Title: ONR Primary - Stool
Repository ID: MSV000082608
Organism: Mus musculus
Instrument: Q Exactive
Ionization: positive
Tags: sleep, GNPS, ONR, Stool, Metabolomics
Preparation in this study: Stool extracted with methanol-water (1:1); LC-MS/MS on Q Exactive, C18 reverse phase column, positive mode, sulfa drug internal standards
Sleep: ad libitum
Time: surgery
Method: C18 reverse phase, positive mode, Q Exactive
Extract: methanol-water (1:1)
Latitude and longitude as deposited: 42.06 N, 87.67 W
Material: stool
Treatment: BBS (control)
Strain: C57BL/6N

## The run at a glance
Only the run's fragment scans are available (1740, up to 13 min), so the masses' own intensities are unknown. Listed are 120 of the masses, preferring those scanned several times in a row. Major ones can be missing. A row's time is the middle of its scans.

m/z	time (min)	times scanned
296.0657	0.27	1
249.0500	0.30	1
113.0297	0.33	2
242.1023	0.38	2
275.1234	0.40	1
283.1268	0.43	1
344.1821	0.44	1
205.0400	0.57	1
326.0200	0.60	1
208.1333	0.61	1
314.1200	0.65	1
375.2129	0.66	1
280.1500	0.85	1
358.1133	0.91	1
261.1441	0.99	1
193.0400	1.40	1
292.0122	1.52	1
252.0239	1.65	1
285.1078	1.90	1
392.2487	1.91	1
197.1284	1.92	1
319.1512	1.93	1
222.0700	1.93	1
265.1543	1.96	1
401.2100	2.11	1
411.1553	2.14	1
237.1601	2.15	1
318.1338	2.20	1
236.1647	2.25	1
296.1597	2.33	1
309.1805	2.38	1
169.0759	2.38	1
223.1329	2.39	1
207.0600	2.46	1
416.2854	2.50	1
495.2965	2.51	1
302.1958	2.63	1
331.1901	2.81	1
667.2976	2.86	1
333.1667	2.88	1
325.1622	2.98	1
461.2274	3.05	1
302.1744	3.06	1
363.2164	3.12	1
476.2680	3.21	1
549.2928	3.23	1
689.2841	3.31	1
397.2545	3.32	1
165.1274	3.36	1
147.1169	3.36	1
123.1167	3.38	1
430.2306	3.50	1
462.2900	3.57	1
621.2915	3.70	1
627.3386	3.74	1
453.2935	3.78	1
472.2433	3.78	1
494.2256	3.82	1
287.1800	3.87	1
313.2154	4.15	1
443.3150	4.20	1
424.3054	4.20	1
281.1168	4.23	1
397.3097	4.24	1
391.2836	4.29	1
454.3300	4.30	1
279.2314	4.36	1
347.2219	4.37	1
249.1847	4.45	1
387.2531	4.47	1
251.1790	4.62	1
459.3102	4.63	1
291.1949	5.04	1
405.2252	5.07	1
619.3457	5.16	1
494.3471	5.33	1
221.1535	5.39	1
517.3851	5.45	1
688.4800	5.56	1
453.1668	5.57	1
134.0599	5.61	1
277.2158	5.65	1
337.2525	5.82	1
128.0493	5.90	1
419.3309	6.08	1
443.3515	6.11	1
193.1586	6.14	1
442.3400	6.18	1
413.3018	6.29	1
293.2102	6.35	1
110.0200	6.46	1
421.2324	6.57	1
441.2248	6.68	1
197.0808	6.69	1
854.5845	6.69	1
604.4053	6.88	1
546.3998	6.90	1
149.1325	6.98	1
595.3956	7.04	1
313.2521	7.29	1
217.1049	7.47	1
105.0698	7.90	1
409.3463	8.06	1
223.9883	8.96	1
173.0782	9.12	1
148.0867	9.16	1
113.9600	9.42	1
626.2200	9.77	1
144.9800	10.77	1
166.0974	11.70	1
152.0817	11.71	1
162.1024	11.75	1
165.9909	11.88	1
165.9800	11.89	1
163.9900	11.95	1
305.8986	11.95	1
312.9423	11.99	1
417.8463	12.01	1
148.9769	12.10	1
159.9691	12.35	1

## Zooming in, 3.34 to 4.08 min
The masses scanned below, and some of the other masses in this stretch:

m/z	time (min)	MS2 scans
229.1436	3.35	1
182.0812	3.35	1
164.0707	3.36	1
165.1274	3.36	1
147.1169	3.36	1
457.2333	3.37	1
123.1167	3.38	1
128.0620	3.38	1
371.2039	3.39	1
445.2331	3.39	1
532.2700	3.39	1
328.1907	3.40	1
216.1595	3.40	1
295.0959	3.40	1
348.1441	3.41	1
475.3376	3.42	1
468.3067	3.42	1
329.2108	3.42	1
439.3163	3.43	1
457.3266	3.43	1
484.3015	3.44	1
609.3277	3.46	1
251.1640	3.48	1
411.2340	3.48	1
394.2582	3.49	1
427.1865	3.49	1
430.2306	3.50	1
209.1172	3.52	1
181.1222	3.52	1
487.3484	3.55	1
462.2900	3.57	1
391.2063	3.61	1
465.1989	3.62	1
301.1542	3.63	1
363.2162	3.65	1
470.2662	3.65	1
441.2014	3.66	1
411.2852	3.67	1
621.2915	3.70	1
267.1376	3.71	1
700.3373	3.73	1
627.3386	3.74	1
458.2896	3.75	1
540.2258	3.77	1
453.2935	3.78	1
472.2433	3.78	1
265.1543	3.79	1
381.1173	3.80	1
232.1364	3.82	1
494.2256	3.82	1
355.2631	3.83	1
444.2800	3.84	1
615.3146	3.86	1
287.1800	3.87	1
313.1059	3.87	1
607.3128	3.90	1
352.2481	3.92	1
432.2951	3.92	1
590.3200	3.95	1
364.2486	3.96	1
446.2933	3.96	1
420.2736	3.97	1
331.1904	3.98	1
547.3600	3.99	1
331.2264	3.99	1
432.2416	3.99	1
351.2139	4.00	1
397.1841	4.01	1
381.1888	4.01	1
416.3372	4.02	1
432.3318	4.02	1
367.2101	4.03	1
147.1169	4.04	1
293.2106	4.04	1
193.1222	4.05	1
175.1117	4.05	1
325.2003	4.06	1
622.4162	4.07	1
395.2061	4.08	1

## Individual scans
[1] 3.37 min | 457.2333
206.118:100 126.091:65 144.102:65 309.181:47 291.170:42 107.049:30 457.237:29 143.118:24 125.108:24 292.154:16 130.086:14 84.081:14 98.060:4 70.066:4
Tentative composition C25H33N2O6+.
Structure candidates for C25H32N2O6 [M+H]+, most likely first:
O=C(O)CCCN(CCCNC(=O)CCc1ccc(O)cc1)C(=O)CCc1ccc(O)cc1 (in silico): 0.12
not listed: 0.88
Peaks:
457.237 C25H33N2O6+ (precursor)
309.181 C16H25N2O4+
292.154 C16H22NO4+
291.170 C16H23N2O3+
206.118 C12H16NO2+
144.102 C7H14NO2+
143.118 C7H15N2O+
130.086 C6H12NO2+
126.091 C7H12NO+
125.108 C7H13N2+
107.049 C7H7O+
84.081 C5H10N+

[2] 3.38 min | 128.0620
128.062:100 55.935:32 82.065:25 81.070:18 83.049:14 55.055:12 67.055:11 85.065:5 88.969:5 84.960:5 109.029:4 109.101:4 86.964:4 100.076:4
Small ions: 67.055 C5H7+. No confident formula. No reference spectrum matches.

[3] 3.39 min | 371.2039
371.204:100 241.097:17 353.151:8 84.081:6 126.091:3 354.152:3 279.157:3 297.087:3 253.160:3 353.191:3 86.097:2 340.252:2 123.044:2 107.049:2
Small ions: 123.044 C7H7O2+, 107.049 C7H7O+, 86.097 C5H12N+, 84.081 C5H10N+. No confident formula. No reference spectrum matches.

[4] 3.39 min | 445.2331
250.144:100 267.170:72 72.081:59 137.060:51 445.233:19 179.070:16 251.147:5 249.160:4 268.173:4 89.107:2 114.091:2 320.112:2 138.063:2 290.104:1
[M+H]+ of C24H32N2O6; best candidate, uncertain: JBIR-94, COc1cc(CCC(=O)NCCCCNC(=O)CCc2ccc(O)c(OC)c2)ccc1O.
Structure candidates for C24H32N2O6 [M+H]+, most likely first:
JBIR-94, COc1cc(CCC(=O)NCCCCNC(=O)CCc2ccc(O)c(OC)c2)ccc1O: 0.70
not listed: 0.30
Peaks:
445.233 C24H33N2O6+ (precursor)
267.170 C14H23N2O3+
250.144 C14H20NO3+
249.160 C14H21N2O2+
179.070 C10H11O3+
137.060 C8H9O2+
72.081 C4H10N+

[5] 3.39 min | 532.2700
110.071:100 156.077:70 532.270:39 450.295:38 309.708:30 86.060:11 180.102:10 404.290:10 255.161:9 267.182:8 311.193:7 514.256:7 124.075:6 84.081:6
Small ions: 156.077 C6H10N3O2+, 110.071 C5H8N3+, 86.060 C4H8NO+, 84.081 C5H10N+. No confident formula. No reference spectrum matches.

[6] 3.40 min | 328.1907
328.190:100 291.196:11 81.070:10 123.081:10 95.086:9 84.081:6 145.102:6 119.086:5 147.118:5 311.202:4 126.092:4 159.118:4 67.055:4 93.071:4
Tentative composition C20H26NO3+.
Peaks:
328.190 C20H26NO3+ (precursor)
147.118 C11H15+
145.102 C11H13+
126.092 C7H12NO+
123.081 C8H11O+
119.086 C9H11+
95.086 C7H11+
93.071 C7H9+
84.081 C5H10N+
81.070 C6H9+
67.055 C5H7+

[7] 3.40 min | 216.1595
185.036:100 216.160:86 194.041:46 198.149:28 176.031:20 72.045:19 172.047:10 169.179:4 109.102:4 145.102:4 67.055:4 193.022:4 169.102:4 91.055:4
Tentative composition C11H22NO3+. Much of the strong signal is not assigned to this ion.

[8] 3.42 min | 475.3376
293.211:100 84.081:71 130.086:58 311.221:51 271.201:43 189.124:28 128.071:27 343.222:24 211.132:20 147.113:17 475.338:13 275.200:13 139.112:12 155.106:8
Tentative composition C24H47N2O7+.
Peaks:
475.338 C24H47N2O7+ (precursor)
343.222 C17H31N2O5+
311.221 C18H31O4+
271.201 C14H27N2O3+
211.132 C12H19O3+
189.124 C8H17N2O3+
155.106 C9H15O2+
147.113 C6H15N2O2+
139.112 C9H15O+
130.086 C6H12NO2+
128.071 C6H10NO2+
84.081 C5H10N+

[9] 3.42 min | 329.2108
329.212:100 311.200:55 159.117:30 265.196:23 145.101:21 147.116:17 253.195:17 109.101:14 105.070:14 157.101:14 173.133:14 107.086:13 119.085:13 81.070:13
Neutral losses: H2O to 311.200, CH2O2 + H2O to 265.196. Small ions: 173.133 C13H17+, 159.117 C12H15+, 157.101 C12H13+, 147.116 C11H15+, 145.101 C11H13+, 119.085 C9H11+, 109.101 C8H13+, 107.086 C8H11+, 105.070 C8H9+, 81.070 C6H9+. No confident formula. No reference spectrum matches.

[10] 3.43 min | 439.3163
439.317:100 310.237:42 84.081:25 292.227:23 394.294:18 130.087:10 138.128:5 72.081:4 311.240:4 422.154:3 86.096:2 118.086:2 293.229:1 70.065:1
Tentative composition C24H43N2O5+. A better scan would help confirm this.
Peaks:
439.317 C24H43N2O5+ (precursor)
394.294 C23H40NO4+
310.237 C18H32NO3+
292.227 C18H30NO2+
138.128 C9H16N+
130.087 C6H12NO2+
118.086 C5H12NO2+
86.096 C5H12N+
84.081 C5H10N+
72.081 C4H10N+

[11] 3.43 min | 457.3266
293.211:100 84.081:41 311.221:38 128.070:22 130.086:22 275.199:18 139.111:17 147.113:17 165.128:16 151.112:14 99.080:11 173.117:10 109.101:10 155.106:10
Tentative composition C24H45N2O6+. Another ion of the same compound would help confirm this.
Peaks:
311.221 C18H31O4+
293.211 C18H29O3+
173.117 C9H17O3+
165.128 C11H17O+
155.106 C9H15O2+
151.112 C10H15O+
147.113 C6H15N2O2+
139.111 C9H15O+
130.086 C6H12NO2+
128.070 C6H10NO2+
109.101 C8H13+
99.080 C6H11O+
84.081 C5H10N+

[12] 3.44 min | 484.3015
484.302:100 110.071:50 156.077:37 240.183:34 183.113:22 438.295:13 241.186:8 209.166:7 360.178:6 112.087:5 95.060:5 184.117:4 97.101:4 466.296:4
Likely formula C24H41N3O7 ([M+H]+, ion C24H42N3O7+). Likely class: Carboxylic acids and derivatives. A better scan would help confirm this.
Peaks:
484.302 C24H42N3O7+ (precursor)
438.295 C23H40N3O5+
360.178 C15H26N3O7+
209.166 C12H21N2O+
183.113 C9H15N2O2+
156.077 C6H10N3O2+
112.087 C5H10N3+
110.071 C5H8N3+
97.101 C7H13+
95.060 C5H7N2+

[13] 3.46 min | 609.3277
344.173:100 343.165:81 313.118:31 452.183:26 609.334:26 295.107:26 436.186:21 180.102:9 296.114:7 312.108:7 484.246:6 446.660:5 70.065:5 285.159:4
Tentative composition C33H45N4O7+. Likely class: Tetrapyrroles and derivatives. A better scan would help confirm this.
Peaks:
609.334 C33H45N4O7+ (precursor)
436.186 C24H26N3O5+
344.173 C19H24N2O4+•
343.165 C19H23N2O4+
313.118 C17H17N2O4+
312.108 C14H18NO7+
296.114 C14H18NO6+
295.107 C17H15N2O3+
180.102 C10H14NO2+
70.065 C4H8N+

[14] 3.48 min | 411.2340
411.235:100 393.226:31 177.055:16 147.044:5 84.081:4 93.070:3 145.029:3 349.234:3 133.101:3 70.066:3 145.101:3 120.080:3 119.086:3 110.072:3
Small ions: 145.101 C11H13+, 133.101 C10H13+, 120.080 C8H10N+, 119.086 C9H11+, 110.072 C5H8N3+, 93.070 C7H9+, 84.081 C5H10N+, 70.066 C4H8N+. No confident formula. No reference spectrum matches.

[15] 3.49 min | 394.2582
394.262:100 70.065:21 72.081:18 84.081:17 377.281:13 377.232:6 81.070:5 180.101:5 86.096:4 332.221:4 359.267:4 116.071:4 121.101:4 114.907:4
Neutral losses: NH3 to 377.232. Ranked ion formulas (unconfirmed): C22H36NO5+, score 0.83. If C22H36NO5+: assigned ions: 377.232 C22H33O5+, 332.221 C20H30NO3+, 180.101 C10H14NO2+, 121.101 C9H13+, 81.070 C6H9+. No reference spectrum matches.

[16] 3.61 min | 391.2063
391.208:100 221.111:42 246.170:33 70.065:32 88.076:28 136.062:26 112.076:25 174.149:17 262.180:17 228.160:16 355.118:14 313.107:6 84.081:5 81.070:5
Small ions: 174.149 C9H20NO2+, 136.062 C5H6N5+, 112.076 C6H10NO+, 88.076 C4H10NO+, 84.081 C5H10N+, 81.070 C6H9+, 70.065 C4H8N+. No confident formula. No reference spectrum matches.

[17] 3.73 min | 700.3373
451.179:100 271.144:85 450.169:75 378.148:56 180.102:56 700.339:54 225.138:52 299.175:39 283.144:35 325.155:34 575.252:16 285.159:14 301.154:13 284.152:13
Ranked ion formulas (unconfirmed): C43H46N3O6+, score 0.08. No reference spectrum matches.

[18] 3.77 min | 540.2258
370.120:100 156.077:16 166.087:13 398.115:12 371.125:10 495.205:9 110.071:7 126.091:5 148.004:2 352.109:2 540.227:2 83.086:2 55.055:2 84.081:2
Small ions: 166.087 C9H12NO2+, 156.077 C6H10N3O2+, 126.091 C7H12NO+, 110.071 C5H8N3+. No confident formula. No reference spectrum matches.

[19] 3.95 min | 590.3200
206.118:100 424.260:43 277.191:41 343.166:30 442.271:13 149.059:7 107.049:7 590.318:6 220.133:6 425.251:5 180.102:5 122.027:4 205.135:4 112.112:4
Likely formula C34H43N3O6 ([M+H]+, ion C34H44N3O6+). A better scan would help confirm this.
Structure candidates for C34H43N3O6 [M+H]+, most likely first:
O=C(CCc1ccc(O)cc1)NCCCCN(CCCNC(=O)CCc1ccc(O)cc1)C(=O)CCc1ccc(O)cc1 (in silico): 0.14
not listed: 0.86
Peaks:
590.318 C34H44N3O6+ (precursor)
442.271 C25H36N3O4+
424.260 C25H34N3O3+
343.166 C19H23N2O4+
277.191 C16H25N2O2+
220.133 C13H18NO2+
206.118 C12H16NO2+
180.102 C10H14NO2+
149.059 C9H9O2+
107.049 C7H7O+

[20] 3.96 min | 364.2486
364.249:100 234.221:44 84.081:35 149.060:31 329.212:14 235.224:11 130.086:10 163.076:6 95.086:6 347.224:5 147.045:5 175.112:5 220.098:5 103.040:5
Tentative composition C21H34NO4+.
Peaks:
364.249 C21H34NO4+ (precursor)
329.212 C21H29O3+
234.221 C16H28N+
175.112 C12H15O+
163.076 C10H11O2+
149.060 C9H9O2+
147.045 C9H7O2+
130.086 C6H12NO2+
103.040 C4H7O3+
95.086 C7H11+
84.081 C5H10N+

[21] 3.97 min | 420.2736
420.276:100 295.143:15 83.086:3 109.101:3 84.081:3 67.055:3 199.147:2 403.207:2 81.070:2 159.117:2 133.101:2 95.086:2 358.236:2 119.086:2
Tentative composition C24H38NO5+. A better scan would help confirm this.
Peaks:
420.276 C24H38NO5+ (precursor)
199.147 C15H19+
159.117 C12H15+
133.101 C10H13+
119.086 C9H11+
109.101 C8H13+
95.086 C7H11+
84.081 C5H10N+
83.086 C6H11+
81.070 C6H9+
67.055 C5H7+

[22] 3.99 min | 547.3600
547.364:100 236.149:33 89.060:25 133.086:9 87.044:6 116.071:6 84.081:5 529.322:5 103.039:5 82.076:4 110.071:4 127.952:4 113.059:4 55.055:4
Small ions: 133.086 C6H13O3+, 116.071 C5H10NO2+, 113.059 C6H9O2+, 110.071 C5H8N3+, 103.039 C4H7O3+, 89.060 C4H9O2+, 87.044 C4H7O2+, 84.081 C5H10N+, 55.055 C4H7+. No confident formula. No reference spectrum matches.

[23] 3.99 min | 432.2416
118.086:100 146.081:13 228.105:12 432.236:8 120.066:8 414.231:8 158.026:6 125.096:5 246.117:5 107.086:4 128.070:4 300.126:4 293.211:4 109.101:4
Ranked ion formulas (unconfirmed): C21H38NO6S+, score 0.85. Top candidate: [M+H]+ of C21H37NO6S. If C21H38NO6S+: fragments: 414.231 C21H36NO5S+, 300.126 C14H22NO4S+, 246.117 C11H20NO3S+, 228.105 C11H18NO2S+, 158.026 C6H8NO2S+, 146.081 C6H12NO3+, 128.070 C6H10NO2+, 125.096 C8H13O+, 120.066 C4H10NO3+, 118.086 C5H12NO2+, 107.086 C8H11+. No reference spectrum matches.

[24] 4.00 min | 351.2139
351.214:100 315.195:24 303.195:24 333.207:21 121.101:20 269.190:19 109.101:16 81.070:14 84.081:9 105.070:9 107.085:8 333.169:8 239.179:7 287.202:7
Small ions: 121.101 C9H13+, 109.101 C8H13+, 107.085 C8H11+, 105.070 C8H9+, 84.081 C5H10N+, 81.070 C6H9+. No confident formula. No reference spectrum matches.

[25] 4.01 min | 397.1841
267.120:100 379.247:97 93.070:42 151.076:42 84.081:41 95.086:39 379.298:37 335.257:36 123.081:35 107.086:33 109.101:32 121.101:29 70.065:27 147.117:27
Small ions: 151.076 C9H11O2+, 147.117 C11H15+, 123.081 C8H11O+, 121.101 C9H13+, 109.101 C8H13+, 107.086 C8H11+, 95.086 C7H11+, 93.070 C7H9+, 84.081 C5H10N+, 70.065 C4H8N+. No confident formula. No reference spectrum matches.

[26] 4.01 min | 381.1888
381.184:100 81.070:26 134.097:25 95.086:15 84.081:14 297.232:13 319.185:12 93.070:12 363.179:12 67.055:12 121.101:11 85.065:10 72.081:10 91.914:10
Neutral losses: H2O to 363.179. Small ions: 134.097 C9H12N+, 121.101 C9H13+, 95.086 C7H11+, 93.070 C7H9+, 85.065 C5H9O+, 84.081 C5H10N+, 81.070 C6H9+, 72.081 C4H10N+, 67.055 C5H7+. No confident formula. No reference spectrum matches.

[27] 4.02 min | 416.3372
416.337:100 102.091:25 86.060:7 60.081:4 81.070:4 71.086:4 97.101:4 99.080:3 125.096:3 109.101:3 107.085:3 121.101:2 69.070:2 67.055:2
Tentative composition C23H46NO5+.
Peaks:
416.337 C23H46NO5+ (precursor)
125.096 C8H13O+
121.101 C9H13+
109.101 C8H13+
107.085 C8H11+
102.091 C5H12NO+
99.080 C6H11O+
97.101 C7H13+
86.060 C4H8NO+
81.070 C6H9+
71.086 C5H11+
69.070 C5H9+
67.055 C5H7+
60.081 C3H10N+

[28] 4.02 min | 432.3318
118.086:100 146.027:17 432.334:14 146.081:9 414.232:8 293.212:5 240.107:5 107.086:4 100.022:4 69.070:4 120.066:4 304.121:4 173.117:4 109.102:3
Tentative composition C23H46NO6+. This spectrum alone may not be enough to confirm it.
Peaks:
432.334 C23H46NO6+ (precursor)
107.086 C8H11+

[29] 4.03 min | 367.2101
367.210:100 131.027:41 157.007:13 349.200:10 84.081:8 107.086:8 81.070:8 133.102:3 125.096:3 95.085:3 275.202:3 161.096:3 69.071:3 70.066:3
Neutral losses: H2O to 349.200. Small ions: 133.102 C10H13+, 125.096 C8H13O+, 107.086 C8H11+, 95.085 C7H11+, 84.081 C5H10N+, 81.070 C6H9+, 70.066 C4H8N+, 69.071 C5H9+. No confident formula. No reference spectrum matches.

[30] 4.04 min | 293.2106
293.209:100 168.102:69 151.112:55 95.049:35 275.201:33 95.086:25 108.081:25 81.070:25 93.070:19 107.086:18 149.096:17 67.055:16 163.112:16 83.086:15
Ion formula C18H29O3+; adduct and structure open. Likely class: Fatty Acyls.
Peaks:
293.209 C18H29O3+ (precursor)
275.201 C18H27O2+
163.112 C11H15O+
151.112 C10H15O+
149.096 C10H13O+
107.086 C8H11+
95.086 C7H11+
95.049 C6H7O+
93.070 C7H9+
83.086 C6H11+
81.070 C6H9+
67.055 C5H7+

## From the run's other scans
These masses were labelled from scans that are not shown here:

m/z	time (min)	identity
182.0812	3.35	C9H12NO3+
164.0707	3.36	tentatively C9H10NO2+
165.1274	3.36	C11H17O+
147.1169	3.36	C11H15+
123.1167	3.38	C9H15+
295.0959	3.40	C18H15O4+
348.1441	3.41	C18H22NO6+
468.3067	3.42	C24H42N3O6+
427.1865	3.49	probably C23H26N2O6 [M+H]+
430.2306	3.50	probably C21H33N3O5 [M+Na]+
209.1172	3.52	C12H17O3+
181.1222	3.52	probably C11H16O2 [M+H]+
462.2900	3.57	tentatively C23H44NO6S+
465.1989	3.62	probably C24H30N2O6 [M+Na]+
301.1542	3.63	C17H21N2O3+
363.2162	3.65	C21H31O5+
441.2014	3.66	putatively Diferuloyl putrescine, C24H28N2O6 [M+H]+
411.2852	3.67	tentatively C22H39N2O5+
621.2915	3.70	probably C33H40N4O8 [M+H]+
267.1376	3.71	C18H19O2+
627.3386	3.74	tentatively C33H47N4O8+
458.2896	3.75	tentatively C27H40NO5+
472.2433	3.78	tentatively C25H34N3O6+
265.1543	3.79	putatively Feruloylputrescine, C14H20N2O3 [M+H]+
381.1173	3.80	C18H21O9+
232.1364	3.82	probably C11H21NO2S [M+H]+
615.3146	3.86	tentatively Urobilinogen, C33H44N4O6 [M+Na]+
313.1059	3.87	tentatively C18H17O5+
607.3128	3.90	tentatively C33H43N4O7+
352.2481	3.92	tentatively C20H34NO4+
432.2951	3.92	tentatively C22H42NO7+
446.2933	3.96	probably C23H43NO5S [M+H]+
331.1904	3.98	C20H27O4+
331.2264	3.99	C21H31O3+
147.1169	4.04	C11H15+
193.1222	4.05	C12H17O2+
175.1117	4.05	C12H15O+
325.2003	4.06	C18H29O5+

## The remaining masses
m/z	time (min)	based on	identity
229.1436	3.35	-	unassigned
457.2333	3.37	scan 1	tentatively C25H33N2O6+
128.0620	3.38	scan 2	unassigned
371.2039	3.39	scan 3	unassigned
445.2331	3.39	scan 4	tentatively JBIR-94, C24H32N2O6 [M+H]+
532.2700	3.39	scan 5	unassigned
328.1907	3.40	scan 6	tentatively C20H26NO3+
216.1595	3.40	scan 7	tentatively C11H22NO3+ (the spectrum may be mixed)
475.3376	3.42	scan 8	tentatively C24H47N2O7+
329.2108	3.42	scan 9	unassigned
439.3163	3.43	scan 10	tentatively C24H43N2O5+
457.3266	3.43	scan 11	tentatively C24H45N2O6+
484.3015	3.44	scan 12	probably C24H41N3O7 [M+H]+
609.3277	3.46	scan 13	tentatively C33H45N4O7+
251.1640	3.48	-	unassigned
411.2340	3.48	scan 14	unassigned
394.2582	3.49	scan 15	unassigned
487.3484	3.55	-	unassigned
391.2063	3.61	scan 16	unassigned
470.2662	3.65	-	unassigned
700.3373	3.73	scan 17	unassigned
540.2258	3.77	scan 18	unassigned
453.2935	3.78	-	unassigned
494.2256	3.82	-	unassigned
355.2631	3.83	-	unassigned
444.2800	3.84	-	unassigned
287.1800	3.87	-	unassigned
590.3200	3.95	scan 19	probably C34H43N3O6 [M+H]+
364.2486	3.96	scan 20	tentatively C21H34NO4+
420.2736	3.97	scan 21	tentatively C24H38NO5+
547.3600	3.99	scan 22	unassigned
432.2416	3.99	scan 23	unassigned
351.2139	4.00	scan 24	unassigned
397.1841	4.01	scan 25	unassigned
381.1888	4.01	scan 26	unassigned
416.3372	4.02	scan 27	tentatively C23H46NO5+
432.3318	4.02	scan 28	tentatively C23H46NO6+
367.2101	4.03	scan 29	unassigned
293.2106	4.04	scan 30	C18H29O3+
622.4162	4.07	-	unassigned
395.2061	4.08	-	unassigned